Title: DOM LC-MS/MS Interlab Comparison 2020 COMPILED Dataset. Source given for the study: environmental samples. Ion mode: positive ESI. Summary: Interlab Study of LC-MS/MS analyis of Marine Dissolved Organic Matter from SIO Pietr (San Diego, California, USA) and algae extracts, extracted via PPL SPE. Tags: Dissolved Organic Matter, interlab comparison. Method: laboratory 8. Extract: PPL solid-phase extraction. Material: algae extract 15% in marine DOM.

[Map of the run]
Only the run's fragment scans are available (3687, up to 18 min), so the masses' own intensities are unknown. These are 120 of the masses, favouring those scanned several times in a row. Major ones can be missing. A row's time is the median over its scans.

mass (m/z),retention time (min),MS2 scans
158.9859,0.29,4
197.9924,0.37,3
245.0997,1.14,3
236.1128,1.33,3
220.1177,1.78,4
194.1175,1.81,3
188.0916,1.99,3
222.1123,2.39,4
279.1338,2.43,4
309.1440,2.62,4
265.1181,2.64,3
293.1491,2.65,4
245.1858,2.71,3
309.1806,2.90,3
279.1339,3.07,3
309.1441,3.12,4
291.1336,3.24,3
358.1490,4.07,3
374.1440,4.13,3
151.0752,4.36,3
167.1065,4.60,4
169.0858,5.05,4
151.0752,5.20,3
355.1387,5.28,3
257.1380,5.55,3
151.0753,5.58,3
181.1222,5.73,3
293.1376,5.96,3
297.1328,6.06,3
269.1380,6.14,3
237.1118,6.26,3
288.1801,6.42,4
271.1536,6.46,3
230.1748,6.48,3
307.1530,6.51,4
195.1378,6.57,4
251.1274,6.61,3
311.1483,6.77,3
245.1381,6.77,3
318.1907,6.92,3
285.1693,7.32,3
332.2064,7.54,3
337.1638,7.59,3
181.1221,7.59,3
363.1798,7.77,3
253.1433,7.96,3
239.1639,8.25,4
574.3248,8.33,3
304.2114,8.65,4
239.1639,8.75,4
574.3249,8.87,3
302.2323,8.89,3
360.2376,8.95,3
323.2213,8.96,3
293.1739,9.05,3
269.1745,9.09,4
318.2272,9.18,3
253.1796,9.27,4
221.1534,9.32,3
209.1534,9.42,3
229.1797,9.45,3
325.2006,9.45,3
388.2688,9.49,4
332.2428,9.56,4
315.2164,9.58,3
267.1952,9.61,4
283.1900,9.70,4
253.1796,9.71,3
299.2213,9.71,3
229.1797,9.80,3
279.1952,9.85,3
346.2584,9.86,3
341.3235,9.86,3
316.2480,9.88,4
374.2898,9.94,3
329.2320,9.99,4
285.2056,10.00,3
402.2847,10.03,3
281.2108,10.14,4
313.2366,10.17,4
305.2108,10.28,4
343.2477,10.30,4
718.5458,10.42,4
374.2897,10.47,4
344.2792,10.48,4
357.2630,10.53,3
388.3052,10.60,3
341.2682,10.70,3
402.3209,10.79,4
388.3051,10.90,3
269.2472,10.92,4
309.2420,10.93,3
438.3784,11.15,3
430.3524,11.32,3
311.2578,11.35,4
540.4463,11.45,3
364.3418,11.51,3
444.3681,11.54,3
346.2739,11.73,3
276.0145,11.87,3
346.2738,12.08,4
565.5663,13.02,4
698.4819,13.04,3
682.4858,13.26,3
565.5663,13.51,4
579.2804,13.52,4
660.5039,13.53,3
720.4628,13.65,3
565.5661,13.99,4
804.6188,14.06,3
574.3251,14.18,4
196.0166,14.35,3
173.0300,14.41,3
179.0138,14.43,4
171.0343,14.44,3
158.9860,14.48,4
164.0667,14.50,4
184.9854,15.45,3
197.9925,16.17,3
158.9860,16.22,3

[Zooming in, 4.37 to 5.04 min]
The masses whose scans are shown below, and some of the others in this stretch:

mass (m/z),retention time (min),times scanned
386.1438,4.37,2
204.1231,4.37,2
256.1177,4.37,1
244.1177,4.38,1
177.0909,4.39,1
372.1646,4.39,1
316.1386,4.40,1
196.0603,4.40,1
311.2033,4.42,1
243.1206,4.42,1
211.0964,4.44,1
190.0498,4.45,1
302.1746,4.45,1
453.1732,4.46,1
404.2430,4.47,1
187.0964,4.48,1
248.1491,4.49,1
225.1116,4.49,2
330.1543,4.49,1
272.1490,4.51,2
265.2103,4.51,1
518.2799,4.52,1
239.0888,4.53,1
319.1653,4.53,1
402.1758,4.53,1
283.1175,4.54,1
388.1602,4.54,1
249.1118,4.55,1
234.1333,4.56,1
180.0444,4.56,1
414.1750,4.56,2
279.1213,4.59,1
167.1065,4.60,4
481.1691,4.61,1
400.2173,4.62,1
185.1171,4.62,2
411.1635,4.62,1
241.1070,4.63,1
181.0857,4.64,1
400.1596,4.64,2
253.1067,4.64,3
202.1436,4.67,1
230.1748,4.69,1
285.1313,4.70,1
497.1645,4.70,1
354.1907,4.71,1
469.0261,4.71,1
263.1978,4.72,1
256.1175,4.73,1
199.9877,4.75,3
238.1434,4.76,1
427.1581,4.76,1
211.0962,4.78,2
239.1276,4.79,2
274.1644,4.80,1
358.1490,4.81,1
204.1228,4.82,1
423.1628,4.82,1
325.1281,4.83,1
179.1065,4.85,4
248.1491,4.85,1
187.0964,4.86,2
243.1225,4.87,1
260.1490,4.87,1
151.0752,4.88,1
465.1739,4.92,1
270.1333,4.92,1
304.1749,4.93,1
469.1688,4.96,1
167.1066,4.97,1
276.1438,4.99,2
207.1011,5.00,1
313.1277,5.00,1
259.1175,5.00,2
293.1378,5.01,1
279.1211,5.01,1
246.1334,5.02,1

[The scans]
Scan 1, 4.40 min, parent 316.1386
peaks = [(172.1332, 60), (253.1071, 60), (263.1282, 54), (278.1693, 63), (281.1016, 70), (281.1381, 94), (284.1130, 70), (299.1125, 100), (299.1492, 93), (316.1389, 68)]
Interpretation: Ion formula probably C14H22NO7+. Confidence 0.77.
Peak formulas, by exact mass: 316.1389 = precursor; 299.1125 = C14H19O7+; 284.1130 = C13H18NO6+; 281.1016 = C14H17O6+; 253.1071 = C13H17O5+; 172.1332 = C9H18NO2+

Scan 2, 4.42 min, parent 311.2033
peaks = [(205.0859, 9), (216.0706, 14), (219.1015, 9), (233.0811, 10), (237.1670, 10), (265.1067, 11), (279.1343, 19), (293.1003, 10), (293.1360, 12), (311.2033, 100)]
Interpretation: Unknown.

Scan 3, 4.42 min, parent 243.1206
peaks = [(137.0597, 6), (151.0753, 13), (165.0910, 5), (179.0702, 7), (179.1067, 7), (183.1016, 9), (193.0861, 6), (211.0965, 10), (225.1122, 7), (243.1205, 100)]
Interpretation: Ion formula probably C15H16NO2+. The selected precursor is its M+1 isotope peak.

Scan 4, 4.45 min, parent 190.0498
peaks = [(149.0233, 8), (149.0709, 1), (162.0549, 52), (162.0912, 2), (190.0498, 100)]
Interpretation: Likely formula C10H7NO3 ([M+H]+, ion C10H8NO3+). Confidence 0.86.
Peak formulas, by exact mass: 190.0498 = precursor; 162.0549 = C9H8NO2+; 149.0233 = C8H5O3+
Chance of each structure for C10H7NO3 [M+H]+: Kynurenic acid, O=C(O)c1cc(=O)c2ccccc2[nH]1 30%; 8-hydroxy-2-quinolinecarboxylic acid, O=C(O)c1ccc2cccc(O)c2n1 5%; none of these 65%

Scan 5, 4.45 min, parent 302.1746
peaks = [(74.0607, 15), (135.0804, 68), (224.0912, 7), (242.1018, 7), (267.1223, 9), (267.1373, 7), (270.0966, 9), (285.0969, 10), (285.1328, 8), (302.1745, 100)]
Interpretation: Likely formula C18H23NO3 ([M+H]+, ion C18H24NO3+). Confidence 0.78.
Peak formulas, by exact mass: 302.1745 = precursor; 135.0804 = C9H11O+; 74.0607 = C3H8NO+

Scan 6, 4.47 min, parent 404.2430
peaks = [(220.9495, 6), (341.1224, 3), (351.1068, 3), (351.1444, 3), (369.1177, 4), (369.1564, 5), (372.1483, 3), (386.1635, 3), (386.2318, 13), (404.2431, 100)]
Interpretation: No annotation.

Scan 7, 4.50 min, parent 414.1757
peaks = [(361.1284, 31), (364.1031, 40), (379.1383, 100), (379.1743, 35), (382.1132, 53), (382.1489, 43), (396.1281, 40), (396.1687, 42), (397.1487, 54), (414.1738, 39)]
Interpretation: Composition C19H28NO9+; not identified further.

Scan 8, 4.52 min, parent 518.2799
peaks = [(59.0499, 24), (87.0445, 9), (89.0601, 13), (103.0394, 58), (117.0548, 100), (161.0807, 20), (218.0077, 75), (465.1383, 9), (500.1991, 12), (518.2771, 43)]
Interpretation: [M+NH4]+ of C21H40O13; best candidate, uncertain: COC(=O)COCCOCCOCCOCCOCCOCCOCCOCCOCC(=O)O. This scan alone may not settle the call. Confidence 0.61.
Peak formulas, by exact mass: 518.2771 = precursor; 161.0807 = C7H13O4+; 117.0548 = C5H9O3+; 103.0394 = C4H7O3+; 89.0601 = C4H9O2+; 87.0445 = C4H7O2+; 59.0499 = C3H7O+
Chance of each structure for C21H40O13 [M+NH4]+: COC(=O)COCCOCCOCCOCCOCCOCCOCCOCCOCC(=O)O 61%; none of these 39%

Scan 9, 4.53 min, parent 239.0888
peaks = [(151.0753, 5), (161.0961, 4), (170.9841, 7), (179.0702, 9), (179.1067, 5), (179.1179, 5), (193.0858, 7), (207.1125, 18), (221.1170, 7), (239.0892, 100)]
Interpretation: Composition C10H16NaO5+; not identified further. This ion alone may not settle the call.

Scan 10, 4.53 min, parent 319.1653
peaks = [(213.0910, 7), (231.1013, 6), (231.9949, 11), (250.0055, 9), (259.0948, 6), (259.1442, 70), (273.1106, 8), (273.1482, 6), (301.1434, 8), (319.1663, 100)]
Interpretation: Ion formula probably C17H23N2O4+. Confidence 0.56.
Peak formulas, by exact mass: 319.1663 = precursor; 259.1442 = C15H19N2O2+; 231.1013 = C14H15O3+; 213.0910 = C14H13O2+

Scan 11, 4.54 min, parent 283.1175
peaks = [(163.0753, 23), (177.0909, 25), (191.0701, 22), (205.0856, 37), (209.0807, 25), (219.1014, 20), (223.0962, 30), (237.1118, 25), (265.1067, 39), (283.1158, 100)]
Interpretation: Losses from the precursor: H2O to 265.1067, CH2O2 to 237.1118, C2H4O2 to 223.0962, CH2O2 + H2O to 219.1014.

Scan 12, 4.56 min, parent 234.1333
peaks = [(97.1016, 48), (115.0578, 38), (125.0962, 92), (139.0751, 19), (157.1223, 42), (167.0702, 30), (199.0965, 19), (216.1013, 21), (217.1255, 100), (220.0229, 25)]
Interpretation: Likely formula C10H16O5 ([M+NH4]+, ion C10H20NO5+). This scan alone may not settle the call. Confidence 0.92.
Peak formulas, by exact mass: 199.0965 = C10H15O4+; 167.0702 = C9H11O3+; 157.1223 = C9H17O2+; 139.0751 = C8H11O2+; 125.0962 = C8H13O+; 97.1016 = C7H13+

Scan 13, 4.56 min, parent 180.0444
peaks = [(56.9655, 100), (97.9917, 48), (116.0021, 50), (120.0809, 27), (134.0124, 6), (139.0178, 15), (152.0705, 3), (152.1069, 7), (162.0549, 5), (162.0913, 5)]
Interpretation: Reads as calcium adduct ion (CaC6H10N3O+). Confidence 0.77.

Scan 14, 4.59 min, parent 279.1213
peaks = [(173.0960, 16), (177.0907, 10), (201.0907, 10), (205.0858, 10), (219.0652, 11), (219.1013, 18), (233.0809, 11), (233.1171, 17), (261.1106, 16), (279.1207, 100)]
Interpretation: Losses from the precursor: H2O to 261.1106, CH2O2 to 233.1171, C2H6O to 233.0809, C2H4O2 to 219.1013. Fragments with one fitting formula: 173.0960 C12H13O+.

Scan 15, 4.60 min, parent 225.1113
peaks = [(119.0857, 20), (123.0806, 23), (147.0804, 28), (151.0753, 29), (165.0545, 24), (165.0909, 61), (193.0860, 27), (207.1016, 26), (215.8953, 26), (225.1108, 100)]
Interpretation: Ranked ion formulas (unconfirmed): C12H17O4+ 0.88. The first would be C12H16O4 as [M+H]+. Assuming C12H17O4+: fragments: 207.1016 C12H15O3+, 193.0860 C11H13O3+, 165.0909 C10H13O2+, 165.0545 C9H9O3+, 151.0753 C9H11O2+, 147.0804 C10H11O+, 123.0806 C8H11O+, 119.0857 C9H11+. Losses from the precursor: H2O to 207.1016, CH4O to 193.0860, C2H4O2 to 165.0909.

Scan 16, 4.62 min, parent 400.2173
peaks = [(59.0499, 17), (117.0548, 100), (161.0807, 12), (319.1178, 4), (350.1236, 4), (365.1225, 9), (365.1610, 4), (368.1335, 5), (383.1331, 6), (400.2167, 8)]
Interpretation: Tentatively COC(=O)COCCOCCOCCOCCOCCOCC(=O)OC or a related isomer (C16H30O10, [M+NH4]+). This scan alone may not settle the call. Confidence 0.50.
Peak formulas, by exact mass: 400.2167 = precursor; 161.0807 = C7H13O4+; 117.0548 = C5H9O3+; 59.0499 = C3H7O+
Chance of each structure for C16H30O10 [M+NH4]+: COC(=O)COCCOCCOCCOCCOCCOCC(=O)OC 6%; O=C(O)CCOCCOCCOCCOCCOCCOCCC(=O)O 6%; none of these 88%

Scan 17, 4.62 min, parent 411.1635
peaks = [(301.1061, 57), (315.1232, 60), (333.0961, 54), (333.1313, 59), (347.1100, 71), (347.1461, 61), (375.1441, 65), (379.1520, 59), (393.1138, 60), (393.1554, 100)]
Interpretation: Ion formula probably C20H27O9+. This scan alone may not settle the call.

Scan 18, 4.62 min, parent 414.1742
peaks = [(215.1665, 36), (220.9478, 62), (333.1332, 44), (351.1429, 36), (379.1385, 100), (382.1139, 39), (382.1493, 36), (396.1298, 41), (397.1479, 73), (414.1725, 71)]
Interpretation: Ion formula probably C19H28NO9+. This scan alone may not settle the call.

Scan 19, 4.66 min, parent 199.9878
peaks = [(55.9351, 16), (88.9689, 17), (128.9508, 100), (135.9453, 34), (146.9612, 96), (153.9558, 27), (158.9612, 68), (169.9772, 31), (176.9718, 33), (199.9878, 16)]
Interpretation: Reads as inorganic or metal-containing ion. Confidence 0.80.

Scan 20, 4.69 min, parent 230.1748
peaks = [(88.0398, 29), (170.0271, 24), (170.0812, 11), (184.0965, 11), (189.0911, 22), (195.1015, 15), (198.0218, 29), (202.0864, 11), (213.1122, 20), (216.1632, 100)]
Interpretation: Likely formula C12H23NO3 ([M+H]+, ion C12H24NO3+).

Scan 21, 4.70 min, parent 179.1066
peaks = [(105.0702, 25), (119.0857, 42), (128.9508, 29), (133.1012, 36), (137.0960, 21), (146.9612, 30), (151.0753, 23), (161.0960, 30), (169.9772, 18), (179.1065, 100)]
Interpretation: Likely formula C11H14O2 ([M+H]+, ion C11H15O2+). Confidence 0.74.
Peak formulas, by exact mass: 179.1065 = precursor; 161.0960 = C11H13O+; 151.0753 = C9H11O2+; 137.0960 = C9H13O+; 133.1012 = C10H13+; 119.0857 = C9H11+; 105.0702 = C8H9+
Chance of each structure: Loliolide, CC1(C)CC(O)CC2(C)OC(=O)C=C12 as [M+H-H2O]+ 19%; 4a,7-dimethyl-6,8a-dihydro-5H-chromen-2-one, CC1=CC2OC(=O)C=CC2(C)CC1 as [M+H]+ 4%; none of these 77%

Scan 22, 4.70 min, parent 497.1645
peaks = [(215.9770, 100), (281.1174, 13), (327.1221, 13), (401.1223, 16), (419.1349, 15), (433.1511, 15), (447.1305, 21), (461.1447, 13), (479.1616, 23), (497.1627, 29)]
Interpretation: Ion formula probably C23H29O12+.

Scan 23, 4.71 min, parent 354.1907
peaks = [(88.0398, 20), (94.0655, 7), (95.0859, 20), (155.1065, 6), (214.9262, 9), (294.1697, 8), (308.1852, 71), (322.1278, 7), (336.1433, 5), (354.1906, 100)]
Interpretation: Likely formula C18H27NO6 ([M+H]+, ion C18H28NO6+). Confidence 0.90.
Peak formulas, by exact mass: 354.1906 = precursor; 308.1852 = C17H26NO4+; 294.1697 = C16H24NO4+; 155.1065 = C9H15O2+; 95.0859 = C7H11+; 94.0655 = C6H8N+; 88.0398 = C3H6NO2+

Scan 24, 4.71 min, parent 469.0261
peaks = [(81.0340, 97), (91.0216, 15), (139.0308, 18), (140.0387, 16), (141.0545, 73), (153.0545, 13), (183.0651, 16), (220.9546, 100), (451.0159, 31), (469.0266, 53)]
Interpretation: Losses from the precursor: H2O to 451.0159. Fragments with one fitting formula: 153.0545 C8H9O3+, 141.0545 C7H9O3+, 81.0340 C5H5O+.

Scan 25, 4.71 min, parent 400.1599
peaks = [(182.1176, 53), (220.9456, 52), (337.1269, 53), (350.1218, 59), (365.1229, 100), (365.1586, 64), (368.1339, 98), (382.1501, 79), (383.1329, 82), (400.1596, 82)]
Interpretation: Ion formula probably C18H26NO9+. This scan alone may not settle the call. Confidence 0.84.
Peak formulas, by exact mass: 400.1596 = precursor; 382.1501 = C18H24NO8+; 368.1339 = C17H22NO8+; 365.1229 = C18H21O8+; 182.1176 = C10H16NO2+

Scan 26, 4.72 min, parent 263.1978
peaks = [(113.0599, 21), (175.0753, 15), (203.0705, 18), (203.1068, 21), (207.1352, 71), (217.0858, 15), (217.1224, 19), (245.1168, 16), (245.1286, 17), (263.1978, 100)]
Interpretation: Composition C13H23N6+; not identified further. This scan alone may not settle the call.

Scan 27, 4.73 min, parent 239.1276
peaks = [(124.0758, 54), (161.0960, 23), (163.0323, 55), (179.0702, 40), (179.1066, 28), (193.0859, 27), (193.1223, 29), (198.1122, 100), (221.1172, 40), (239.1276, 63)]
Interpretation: Likely formula C13H18O4 ([M+H]+, ion C13H19O4+). Confidence 0.86.
Peak formulas, by exact mass: 239.1276 = precursor; 221.1172 = C13H17O3+; 193.1223 = C12H17O2+; 193.0859 = C11H13O3+; 179.1066 = C11H15O2+; 179.0702 = C10H11O3+; 161.0960 = C11H13O+

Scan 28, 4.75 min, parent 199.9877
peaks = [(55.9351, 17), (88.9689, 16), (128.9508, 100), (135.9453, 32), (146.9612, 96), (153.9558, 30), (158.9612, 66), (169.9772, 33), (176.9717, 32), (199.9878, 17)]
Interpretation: Reads as inorganic or metal-containing ion. Confidence 0.80.

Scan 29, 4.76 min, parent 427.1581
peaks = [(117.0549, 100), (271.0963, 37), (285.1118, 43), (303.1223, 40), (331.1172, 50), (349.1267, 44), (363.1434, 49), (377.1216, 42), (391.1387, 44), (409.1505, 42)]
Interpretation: Ion formula probably C20H27O10+. This scan alone may not settle the call. Confidence 0.74.
Peak formulas, by exact mass: 409.1505 = C20H25O9+; 391.1387 = C20H23O8+; 363.1434 = C19H23O7+; 331.1172 = C18H19O6+; 303.1223 = C17H19O5+; 285.1118 = C17H17O4+; 117.0549 = C5H9O3+

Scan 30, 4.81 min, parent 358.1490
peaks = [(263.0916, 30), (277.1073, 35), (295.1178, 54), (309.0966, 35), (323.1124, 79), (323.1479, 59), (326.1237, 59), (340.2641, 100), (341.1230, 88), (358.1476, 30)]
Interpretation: Composition C16H24NO8+; not identified further. Confidence 0.99.
Peak formulas, by exact mass: 358.1476 = precursor; 341.1230 = C16H21O8+; 326.1237 = C15H20NO7+; 323.1124 = C16H19O7+; 309.0966 = C15H17O7+; 295.1178 = C15H19O6+; 277.1073 = C15H17O5+; 263.0916 = C14H15O5+

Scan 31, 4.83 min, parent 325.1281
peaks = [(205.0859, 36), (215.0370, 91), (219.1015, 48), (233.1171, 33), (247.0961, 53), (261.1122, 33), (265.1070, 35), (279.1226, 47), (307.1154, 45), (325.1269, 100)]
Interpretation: Likely formula C16H20O7 ([M+H]+, ion C16H21O7+). Confidence 0.87.
Peak formulas, by exact mass: 325.1269 = precursor; 279.1226 = C15H19O5+; 265.1070 = C14H17O5+; 261.1122 = C15H17O4+; 247.0961 = C14H15O4+; 233.1171 = C14H17O3+; 219.1015 = C13H15O3+; 205.0859 = C12H13O3+

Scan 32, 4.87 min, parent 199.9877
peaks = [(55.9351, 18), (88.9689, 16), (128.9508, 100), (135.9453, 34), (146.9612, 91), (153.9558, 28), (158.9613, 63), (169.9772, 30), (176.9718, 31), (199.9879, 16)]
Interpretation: Reads as inorganic or metal-containing ion. Confidence 0.80.

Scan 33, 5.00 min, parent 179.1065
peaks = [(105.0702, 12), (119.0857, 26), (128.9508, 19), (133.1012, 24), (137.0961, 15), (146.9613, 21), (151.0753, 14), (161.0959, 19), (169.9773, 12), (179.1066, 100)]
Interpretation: Likely formula C11H14O2 ([M+H]+, ion C11H15O2+). Confidence 0.74.
Peak formulas, by exact mass: 179.1066 = precursor; 161.0959 = C11H13O+; 151.0753 = C9H11O2+; 137.0961 = C9H13O+; 133.1012 = C10H13+; 119.0857 = C9H11+; 105.0702 = C8H9+
Chance of each structure: Loliolide, CC1(C)CC(O)CC2(C)OC(=O)C=C12 as [M+H-H2O]+ 19%; 4a,7-dimethyl-6,8a-dihydro-5H-chromen-2-one, CC1=CC2OC(=O)C=CC2(C)CC1 as [M+H]+ 4%; none of these 77%

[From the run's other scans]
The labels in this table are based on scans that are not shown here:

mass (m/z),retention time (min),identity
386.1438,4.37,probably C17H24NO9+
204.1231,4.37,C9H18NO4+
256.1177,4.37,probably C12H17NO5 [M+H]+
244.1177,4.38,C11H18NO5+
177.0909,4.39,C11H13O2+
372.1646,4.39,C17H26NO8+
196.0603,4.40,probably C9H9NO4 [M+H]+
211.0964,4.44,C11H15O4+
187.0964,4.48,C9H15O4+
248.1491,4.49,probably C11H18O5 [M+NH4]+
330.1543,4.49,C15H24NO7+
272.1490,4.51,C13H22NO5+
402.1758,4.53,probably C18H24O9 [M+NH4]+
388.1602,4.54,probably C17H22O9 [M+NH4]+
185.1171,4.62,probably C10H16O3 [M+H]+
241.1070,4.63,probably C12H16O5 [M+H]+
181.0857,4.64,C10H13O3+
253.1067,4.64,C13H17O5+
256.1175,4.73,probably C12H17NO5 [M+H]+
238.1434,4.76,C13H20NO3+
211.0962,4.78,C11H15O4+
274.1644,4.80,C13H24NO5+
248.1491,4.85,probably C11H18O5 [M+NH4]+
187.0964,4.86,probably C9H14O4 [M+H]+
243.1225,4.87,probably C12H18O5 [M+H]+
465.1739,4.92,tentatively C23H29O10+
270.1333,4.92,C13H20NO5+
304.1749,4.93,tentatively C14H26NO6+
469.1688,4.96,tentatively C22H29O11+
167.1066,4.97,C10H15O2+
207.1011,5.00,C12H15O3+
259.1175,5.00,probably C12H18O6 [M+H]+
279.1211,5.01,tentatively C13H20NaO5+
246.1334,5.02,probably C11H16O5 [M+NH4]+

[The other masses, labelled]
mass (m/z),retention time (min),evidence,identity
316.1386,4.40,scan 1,tentatively C14H22NO7+
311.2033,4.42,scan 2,unlabelled
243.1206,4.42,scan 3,perhaps an isotope peak of C15H16NO2+
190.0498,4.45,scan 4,probably C10H7NO3 [M+H]+
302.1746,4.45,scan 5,probably C18H23NO3 [M+H]+
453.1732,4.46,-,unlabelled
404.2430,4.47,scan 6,unlabelled
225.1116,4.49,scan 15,unlabelled
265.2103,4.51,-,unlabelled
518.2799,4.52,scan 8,"tentatively COC(=O)COCCOCCOCCOCCOCCOCCOCCOCCOCC(=O)O, C21H40O13 [M+NH4]+, usually a lab contaminant"
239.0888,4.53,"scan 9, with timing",probably [M+Na]+ of the molecule that gives 234.1333 (C10H16O5)
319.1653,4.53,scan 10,tentatively C17H23N2O4+
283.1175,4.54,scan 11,unlabelled
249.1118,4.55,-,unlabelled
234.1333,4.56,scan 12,probably C10H16O5 [M+NH4]+
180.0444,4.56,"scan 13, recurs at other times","probably a calcium adduct ion (perhaps background, or a peak's tail)"
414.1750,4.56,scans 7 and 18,probably C19H28NO9+
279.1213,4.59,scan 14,unlabelled
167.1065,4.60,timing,probably [M+H-H2O]+ of the molecule that gives 185.1171 (C10H16O3)
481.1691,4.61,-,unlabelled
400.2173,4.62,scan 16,"tentatively COC(=O)COCCOCCOCCOCCOCCOCC(=O)OC or an isomer, C16H30O10 [M+NH4]+, usually a lab contaminant"
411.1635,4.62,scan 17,tentatively C20H27O9+
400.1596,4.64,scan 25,tentatively C18H26NO9+
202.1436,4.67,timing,probably [M+NH4]+ of the molecule that gives 185.1171 (C10H16O3)
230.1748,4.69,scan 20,probably C12H23NO3 [M+H]+
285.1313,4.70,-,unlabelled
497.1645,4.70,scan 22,tentatively C23H29O12+
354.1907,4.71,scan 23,probably C18H27NO6 [M+H]+
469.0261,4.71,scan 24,unlabelled
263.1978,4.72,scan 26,probably C13H23N6+
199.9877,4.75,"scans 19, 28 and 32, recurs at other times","probably an inorganic or metal-containing ion (perhaps background, or a peak's tail)"
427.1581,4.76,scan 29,tentatively C20H27O10+
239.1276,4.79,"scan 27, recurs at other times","probably C13H18O4 [M+H]+ (perhaps background, or a peak's tail)"
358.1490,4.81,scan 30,C16H24NO8+
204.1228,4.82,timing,probably [M+NH4]+ of the molecule that gives 187.0964 (C9H14O4)
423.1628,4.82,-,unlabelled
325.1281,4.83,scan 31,probably C16H20O7 [M+H]+
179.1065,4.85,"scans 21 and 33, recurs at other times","probably C11H14O2 [M+H]+ (perhaps background, or a peak's tail)"
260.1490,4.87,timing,probably [M+NH4]+ of the molecule that gives 243.1225 (C12H18O5)
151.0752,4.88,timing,probably [M+H-2H2O]+ of the molecule that gives 187.0964 (C9H14O4)
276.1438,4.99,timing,probably [M+NH4]+ of the molecule that gives 259.1175 (C12H18O6)
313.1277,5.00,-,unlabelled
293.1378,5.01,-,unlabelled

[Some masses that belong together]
- At 4.56 min, 2 masses probably come from one molecule, C10H16O5: 234.1333 [M+NH4]+ and 239.0888 [M+Na]+.
- At 4.62 min, 3 masses probably come from one molecule, C10H16O3: 185.1171 [M+H]+, 202.1436 [M+NH4]+ and 167.1065 [M+H-H2O]+.
- At 4.86 min, 3 masses probably come from one molecule, C9H14O4: 187.0964 [M+H]+, 204.1228 [M+NH4]+ and 151.0752 [M+H-2H2O]+.
- At 4.87 min, 2 masses probably come from one molecule, C12H18O5: 243.1225 [M+H]+ and 260.1490 [M+NH4]+.
- At 5.00 min, 2 masses probably come from one molecule, C12H18O6: 259.1175 [M+H]+ and 276.1438 [M+NH4]+.